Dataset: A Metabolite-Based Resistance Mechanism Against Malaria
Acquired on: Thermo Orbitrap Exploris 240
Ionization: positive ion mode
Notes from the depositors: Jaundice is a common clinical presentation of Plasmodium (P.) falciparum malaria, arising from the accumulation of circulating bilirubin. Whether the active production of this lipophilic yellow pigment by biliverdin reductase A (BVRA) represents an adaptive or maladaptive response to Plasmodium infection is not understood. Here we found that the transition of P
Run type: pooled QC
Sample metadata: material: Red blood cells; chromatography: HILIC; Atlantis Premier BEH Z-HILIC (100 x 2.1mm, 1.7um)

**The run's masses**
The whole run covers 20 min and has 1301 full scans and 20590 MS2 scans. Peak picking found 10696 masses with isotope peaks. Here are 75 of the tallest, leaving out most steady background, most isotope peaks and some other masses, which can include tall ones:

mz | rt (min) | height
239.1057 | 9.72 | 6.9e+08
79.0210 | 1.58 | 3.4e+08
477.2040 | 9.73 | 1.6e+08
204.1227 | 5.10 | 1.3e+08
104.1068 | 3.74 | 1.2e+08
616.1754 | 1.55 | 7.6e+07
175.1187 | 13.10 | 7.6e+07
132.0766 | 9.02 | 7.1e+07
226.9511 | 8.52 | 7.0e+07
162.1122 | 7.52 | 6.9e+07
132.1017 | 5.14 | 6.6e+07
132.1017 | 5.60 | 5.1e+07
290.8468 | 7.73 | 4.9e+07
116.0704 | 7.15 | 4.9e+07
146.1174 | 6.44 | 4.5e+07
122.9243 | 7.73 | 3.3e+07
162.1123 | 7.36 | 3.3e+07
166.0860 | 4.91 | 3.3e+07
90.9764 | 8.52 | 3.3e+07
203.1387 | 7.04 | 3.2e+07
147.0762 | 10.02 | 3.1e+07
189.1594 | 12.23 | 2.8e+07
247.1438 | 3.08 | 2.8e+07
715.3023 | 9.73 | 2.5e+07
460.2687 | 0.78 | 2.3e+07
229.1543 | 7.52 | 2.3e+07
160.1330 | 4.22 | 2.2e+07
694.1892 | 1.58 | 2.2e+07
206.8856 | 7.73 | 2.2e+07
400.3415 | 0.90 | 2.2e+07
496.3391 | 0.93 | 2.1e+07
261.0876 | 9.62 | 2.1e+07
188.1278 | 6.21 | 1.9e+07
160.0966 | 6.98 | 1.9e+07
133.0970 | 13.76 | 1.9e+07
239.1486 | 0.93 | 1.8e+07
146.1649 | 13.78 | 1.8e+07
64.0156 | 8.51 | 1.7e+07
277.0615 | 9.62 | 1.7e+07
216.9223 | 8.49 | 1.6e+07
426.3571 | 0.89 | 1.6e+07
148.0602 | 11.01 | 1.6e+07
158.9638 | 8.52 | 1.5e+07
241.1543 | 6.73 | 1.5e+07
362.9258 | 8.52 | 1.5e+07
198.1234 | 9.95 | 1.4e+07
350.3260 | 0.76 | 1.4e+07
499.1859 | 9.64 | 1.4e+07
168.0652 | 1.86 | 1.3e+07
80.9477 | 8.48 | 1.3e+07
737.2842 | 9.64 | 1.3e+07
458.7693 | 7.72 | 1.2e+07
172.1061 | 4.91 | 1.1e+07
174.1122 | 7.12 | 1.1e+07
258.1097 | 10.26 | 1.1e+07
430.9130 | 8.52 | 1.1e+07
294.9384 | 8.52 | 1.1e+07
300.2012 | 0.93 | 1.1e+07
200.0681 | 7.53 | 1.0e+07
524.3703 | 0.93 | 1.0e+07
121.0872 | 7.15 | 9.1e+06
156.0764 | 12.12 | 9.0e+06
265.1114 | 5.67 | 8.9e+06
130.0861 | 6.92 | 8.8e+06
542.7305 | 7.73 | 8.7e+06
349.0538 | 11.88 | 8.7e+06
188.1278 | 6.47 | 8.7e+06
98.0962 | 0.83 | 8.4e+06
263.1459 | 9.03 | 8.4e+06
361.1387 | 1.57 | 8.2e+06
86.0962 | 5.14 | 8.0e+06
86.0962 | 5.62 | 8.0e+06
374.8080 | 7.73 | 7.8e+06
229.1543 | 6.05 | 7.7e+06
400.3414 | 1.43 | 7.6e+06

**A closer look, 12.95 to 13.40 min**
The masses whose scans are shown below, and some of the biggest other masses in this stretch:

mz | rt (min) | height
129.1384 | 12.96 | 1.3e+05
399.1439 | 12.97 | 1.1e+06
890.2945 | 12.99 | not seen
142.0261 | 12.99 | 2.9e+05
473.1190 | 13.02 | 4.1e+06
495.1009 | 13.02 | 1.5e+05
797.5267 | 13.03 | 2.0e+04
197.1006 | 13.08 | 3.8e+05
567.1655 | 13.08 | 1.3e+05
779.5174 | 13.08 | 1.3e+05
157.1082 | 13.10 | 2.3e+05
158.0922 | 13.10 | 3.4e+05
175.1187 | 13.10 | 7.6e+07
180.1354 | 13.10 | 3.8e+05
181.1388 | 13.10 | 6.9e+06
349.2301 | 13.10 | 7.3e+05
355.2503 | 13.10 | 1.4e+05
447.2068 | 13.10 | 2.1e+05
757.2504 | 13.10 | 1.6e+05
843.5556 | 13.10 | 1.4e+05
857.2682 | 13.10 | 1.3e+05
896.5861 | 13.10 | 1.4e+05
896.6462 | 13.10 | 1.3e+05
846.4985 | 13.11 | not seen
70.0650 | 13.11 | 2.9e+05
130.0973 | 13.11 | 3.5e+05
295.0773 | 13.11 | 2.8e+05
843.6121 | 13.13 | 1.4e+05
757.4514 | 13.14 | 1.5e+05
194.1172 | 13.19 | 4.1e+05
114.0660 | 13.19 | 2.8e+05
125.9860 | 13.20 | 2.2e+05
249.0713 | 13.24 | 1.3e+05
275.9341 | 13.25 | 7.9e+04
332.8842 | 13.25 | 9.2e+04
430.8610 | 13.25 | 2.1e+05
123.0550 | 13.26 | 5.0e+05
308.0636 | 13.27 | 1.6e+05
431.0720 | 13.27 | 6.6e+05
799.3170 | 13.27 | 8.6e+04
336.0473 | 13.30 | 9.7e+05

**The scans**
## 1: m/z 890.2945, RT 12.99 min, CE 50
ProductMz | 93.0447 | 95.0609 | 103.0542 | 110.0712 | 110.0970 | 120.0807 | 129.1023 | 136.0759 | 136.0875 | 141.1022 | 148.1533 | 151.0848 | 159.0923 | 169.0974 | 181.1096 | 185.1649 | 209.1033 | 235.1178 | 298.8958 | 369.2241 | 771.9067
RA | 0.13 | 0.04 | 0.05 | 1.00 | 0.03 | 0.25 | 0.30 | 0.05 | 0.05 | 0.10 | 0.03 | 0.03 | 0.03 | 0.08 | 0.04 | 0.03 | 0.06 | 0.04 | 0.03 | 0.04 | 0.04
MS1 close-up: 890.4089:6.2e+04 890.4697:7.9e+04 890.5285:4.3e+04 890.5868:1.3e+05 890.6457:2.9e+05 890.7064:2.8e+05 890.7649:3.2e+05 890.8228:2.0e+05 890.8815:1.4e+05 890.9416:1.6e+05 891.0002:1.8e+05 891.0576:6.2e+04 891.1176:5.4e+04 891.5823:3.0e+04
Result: Fragments with one fitting formula: 169.0974 C8H13N2O2+, 141.1022 C7H13N2O+, 136.0759 C8H10NO+, 129.1023 C6H13N2O+, 120.0807 C8H10N+, 110.0712 C5H8N3+, 93.0447 C5H5N2+. Commonly read as 120.0807 (phenylalanine immonium), 110.0712 (histidine immonium), though other structures fit. Formula: undetermined. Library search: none.

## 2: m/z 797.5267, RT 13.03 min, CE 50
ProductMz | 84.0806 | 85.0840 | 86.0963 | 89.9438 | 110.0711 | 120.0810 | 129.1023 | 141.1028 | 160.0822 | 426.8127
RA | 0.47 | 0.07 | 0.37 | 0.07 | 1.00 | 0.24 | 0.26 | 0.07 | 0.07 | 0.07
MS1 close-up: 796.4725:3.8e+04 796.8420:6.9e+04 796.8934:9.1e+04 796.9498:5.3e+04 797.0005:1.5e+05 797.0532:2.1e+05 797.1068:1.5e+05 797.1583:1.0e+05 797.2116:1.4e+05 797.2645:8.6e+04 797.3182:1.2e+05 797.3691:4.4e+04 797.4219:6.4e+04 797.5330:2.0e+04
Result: Fragments with one fitting formula: 129.1023 C6H13N2O+, 120.0810 C8H10N+, 110.0711 C5H8N3+, 86.0963 C5H12N+, 84.0806 C5H10N+. Commonly read as 120.0810 (phenylalanine immonium), 110.0711 (histidine immonium), 86.0963 (leucine or isoleucine immonium), though other structures fit. Formula: undetermined. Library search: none. The spectrum may be mixed.

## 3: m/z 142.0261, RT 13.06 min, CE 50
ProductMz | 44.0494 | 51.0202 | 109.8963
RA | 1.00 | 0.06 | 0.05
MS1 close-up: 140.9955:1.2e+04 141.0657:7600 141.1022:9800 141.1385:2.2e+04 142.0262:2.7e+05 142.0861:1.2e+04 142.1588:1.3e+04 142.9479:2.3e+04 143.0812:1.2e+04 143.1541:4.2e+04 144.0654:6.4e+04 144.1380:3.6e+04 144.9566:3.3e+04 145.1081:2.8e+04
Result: Ion formula C2H9NO4P+; adduct and structure open. (p = 0.98).
Possible structures for C2H8NO4P [M+H]+ (probability): Ethanolamine phosphate, NCCOP(=O)(O)O (0.43); other (0.57)
Peaks: 44.0494 C2H6N+ (H3PO4 lost)

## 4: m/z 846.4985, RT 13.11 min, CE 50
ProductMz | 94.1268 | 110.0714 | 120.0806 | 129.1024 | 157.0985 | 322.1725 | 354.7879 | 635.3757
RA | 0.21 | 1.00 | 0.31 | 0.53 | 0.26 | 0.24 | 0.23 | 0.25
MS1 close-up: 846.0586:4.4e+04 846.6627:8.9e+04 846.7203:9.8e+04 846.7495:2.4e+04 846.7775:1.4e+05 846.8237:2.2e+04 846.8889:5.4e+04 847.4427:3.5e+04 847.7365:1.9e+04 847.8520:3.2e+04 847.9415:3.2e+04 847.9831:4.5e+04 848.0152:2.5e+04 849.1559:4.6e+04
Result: Fragments with one fitting formula: 129.1024 C6H13N2O+, 120.0806 C8H10N+, 110.0714 C5H8N3+. Commonly read as 120.0806 (phenylalanine immonium), 110.0714 (histidine immonium), though other structures fit. Formula: undetermined. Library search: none.

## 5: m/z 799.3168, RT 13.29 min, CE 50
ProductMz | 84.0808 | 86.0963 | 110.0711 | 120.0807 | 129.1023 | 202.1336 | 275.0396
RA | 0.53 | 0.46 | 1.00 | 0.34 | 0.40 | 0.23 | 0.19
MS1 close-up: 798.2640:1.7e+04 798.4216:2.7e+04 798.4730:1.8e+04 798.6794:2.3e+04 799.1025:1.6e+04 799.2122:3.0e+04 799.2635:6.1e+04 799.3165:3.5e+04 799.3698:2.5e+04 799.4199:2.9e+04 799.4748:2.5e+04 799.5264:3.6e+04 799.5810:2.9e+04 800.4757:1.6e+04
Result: Fragments with one fitting formula: 129.1023 C6H13N2O+, 120.0807 C8H10N+, 110.0711 C5H8N3+, 86.0963 C5H12N+, 84.0808 C5H10N+. Commonly read as 120.0807 (phenylalanine immonium), 110.0711 (histidine immonium), 86.0963 (leucine or isoleucine immonium), though other structures fit. Formula: undetermined. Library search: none. The spectrum may be mixed.

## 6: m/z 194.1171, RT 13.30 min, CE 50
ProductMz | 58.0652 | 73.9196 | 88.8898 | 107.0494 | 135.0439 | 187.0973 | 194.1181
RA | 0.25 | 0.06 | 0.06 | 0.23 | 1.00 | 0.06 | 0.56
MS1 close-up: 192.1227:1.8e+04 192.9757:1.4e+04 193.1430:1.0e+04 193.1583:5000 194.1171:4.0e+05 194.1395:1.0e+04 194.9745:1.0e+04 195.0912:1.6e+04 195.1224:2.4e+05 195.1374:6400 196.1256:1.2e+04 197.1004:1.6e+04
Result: Precursor loses C3H9N to 135.0439. Fragments with one fitting formula: 107.0494 C7H7O+, 58.0652 C3H8N+. Formula: undetermined. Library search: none.

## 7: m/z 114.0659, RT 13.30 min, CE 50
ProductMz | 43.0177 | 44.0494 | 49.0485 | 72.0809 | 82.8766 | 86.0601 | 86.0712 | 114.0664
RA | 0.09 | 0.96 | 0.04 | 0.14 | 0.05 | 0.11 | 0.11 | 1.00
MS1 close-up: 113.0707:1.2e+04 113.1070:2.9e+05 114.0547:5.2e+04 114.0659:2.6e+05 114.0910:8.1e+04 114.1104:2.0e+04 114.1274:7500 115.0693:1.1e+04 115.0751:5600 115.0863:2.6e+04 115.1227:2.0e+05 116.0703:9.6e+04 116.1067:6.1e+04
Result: [M+H]+ of C4H7N3O, probably Creatinine, CN1CC(=O)NC1=N. (p = 0.87). Class: Carboxylic acids and derivatives.
Possible structures for C4H7N3O [M+H]+ (probability): Creatinine, CN1CC(=O)NC1=N (0.87); other (0.13)
Peaks: 114.0664 C4H8N3O+ (precursor); 86.0712 C3H8N3+ (CO lost); 44.0494 C2H6N+ (C2H2N2O lost); 43.0177 C2H3O+ (C2H5N3 lost)

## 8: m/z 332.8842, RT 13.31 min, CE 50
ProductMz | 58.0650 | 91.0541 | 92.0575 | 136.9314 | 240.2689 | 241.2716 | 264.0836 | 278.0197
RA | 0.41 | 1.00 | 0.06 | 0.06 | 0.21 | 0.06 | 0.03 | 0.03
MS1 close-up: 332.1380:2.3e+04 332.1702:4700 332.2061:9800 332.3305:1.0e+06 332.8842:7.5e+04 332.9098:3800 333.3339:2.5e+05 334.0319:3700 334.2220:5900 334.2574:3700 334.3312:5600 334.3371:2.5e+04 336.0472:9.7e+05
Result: Fragments with one fitting formula: 91.0541 C7H7+, 58.0650 C3H8N+. Commonly read as 91.0541 (benzyl or tropylium), though other structures fit. Formula: undetermined. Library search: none. The spectrum may be mixed.

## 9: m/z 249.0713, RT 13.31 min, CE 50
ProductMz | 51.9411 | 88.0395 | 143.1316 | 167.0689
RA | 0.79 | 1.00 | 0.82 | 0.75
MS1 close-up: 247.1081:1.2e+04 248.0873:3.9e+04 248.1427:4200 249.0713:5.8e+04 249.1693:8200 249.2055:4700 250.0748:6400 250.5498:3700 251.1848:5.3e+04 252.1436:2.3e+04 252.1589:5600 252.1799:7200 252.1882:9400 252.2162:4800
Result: Ion formula C8H13N2O7+; adduct and structure open. A better scan would help confirm this. Some main peaks are unassigned, so the spectrum may be mixed.

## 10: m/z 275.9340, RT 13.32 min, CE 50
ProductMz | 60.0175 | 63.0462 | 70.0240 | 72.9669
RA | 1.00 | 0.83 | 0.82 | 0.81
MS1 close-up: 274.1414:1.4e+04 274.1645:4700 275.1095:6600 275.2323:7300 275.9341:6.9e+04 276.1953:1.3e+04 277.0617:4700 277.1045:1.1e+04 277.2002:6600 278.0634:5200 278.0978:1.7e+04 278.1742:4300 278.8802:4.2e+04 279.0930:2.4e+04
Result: Likely inorganic or metal-containing ion. A better scan would help confirm this. (p = 0.78)

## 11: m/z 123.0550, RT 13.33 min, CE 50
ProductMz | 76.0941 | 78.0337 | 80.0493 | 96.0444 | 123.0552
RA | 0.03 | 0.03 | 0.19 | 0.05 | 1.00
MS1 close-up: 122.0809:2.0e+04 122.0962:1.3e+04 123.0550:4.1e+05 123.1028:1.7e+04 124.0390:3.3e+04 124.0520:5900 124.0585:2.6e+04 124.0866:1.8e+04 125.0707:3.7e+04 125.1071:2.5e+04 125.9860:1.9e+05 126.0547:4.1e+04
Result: [M+H]+ of C6H6N2O, probably Nicotinamide, NC(=O)c1cccnc1. (p = 0.70). Class: Pyridines and derivatives.
Possible structures for C6H6N2O [M+H]+ (probability): Nicotinamide, NC(=O)c1cccnc1 (0.70); other (0.30)
Peaks: 123.0552 C6H7N2O+ (precursor); 96.0444 C5H6NO+ (HCN lost); 80.0493 C5H6N+ (HNCO lost); 78.0337 C5H4N+ (CH3NO lost)

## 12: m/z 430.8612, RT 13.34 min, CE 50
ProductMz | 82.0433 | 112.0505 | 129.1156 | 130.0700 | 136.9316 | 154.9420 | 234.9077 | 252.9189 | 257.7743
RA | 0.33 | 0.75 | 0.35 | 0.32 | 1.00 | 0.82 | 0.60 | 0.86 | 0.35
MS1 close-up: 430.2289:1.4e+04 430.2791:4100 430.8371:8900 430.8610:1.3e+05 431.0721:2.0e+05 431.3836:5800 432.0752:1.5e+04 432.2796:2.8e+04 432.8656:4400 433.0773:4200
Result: Likely inorganic or metal-containing ion. (p = 0.80) The spectrum may be mixed.

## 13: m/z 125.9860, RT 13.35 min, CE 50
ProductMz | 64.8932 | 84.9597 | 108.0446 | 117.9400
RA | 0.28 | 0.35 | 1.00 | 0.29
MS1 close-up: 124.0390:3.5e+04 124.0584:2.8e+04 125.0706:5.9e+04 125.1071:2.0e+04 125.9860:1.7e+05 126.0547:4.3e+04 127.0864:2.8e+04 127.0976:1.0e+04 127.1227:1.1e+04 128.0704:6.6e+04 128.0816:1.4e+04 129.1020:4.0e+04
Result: Likely inorganic or metal-containing ion. (p = 0.65)

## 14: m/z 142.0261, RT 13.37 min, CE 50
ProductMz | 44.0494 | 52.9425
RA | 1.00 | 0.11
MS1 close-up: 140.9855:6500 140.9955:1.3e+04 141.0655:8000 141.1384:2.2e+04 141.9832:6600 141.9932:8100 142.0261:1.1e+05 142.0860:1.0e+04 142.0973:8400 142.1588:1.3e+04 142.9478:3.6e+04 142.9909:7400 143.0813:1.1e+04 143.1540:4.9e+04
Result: Tentatively Ethanolamine phosphate, NCCOP(=O)(O)O (C2H8NO4P, [M+H]+). A better scan would help confirm this. (p = 0.56).
Possible structures for C2H8NO4P [M+H]+ (probability): Ethanolamine phosphate, NCCOP(=O)(O)O (0.56); other (0.44)
Peaks: 44.0494 C2H6N+ (H3PO4 lost)

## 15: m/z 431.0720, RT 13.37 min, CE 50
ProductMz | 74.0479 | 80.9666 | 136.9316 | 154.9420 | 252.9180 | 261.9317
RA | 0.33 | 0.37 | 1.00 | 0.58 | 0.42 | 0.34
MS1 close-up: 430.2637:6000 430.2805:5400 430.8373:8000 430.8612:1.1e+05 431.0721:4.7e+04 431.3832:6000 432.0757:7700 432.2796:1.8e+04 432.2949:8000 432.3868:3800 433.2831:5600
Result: Likely inorganic or metal-containing ion. (p = 0.80) The spectrum may be mixed.

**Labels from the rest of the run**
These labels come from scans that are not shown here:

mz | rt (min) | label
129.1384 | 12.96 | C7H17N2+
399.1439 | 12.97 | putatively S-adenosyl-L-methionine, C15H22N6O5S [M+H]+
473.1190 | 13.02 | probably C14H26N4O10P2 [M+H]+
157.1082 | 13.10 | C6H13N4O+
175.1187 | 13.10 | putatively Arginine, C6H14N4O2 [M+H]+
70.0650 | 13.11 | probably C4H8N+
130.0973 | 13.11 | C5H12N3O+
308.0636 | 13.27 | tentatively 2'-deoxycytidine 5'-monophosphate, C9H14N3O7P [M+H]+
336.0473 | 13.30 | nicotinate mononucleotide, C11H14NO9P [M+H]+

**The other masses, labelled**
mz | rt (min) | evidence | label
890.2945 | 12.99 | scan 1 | unknown
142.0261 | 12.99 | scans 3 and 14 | tentatively Ethanolamine phosphate, C2H8NO4P [M+H]+
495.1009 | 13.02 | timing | probably [M+Na]+ of the molecule that gives 473.1190 (C14H26N4O10P2)
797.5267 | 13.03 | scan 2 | unknown
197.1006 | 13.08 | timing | probably [M+Na]+ of the molecule that gives 175.1187 (putatively Arginine)
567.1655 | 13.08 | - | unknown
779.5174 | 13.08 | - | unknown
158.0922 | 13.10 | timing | probably [M+H-NH3]+ of the molecule that gives 175.1187 (putatively Arginine)
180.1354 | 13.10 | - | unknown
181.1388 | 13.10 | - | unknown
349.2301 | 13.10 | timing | probably [2M+H]+ of the molecule that gives 175.1187 (putatively Arginine)
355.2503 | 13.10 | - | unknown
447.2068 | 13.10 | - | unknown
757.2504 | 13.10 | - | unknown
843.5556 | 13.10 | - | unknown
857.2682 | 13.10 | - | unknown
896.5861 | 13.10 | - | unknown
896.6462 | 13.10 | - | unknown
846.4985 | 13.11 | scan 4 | unknown
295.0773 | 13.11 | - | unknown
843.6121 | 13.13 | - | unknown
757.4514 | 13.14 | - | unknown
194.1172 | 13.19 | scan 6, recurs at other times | unknown (perhaps background, or a peak's tail)
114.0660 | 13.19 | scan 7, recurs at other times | likely Creatinine, C4H7N3O [M+H]+ (perhaps background, or a peak's tail)
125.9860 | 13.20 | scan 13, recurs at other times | probably an inorganic or metal-containing ion (perhaps background, or a peak's tail)
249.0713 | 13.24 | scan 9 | probably C8H13N2O7+ (the spectrum may be mixed)
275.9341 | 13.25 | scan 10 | probably an inorganic or metal-containing ion
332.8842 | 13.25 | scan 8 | unknown
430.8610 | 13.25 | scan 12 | probably an inorganic or metal-containing ion
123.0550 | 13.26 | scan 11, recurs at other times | likely Nicotinamide, C6H6N2O [M+H]+ (perhaps background, or a peak's tail)
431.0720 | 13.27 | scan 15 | probably an inorganic or metal-containing ion
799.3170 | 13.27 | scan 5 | unknown

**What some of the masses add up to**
- At 13.02 min, 2 masses probably come from one molecule, C14H26N4O10P2: 473.1190 [M+H]+ and 495.1009 [M+Na]+.
- At 13.10 min, 4 masses probably come from one molecule, putatively Arginine (C6H14N4O2): 175.1187 [M+H]+, 197.1006 [M+Na]+, 349.2301 [2M+H]+ and 158.0922 [M+H-NH3]+.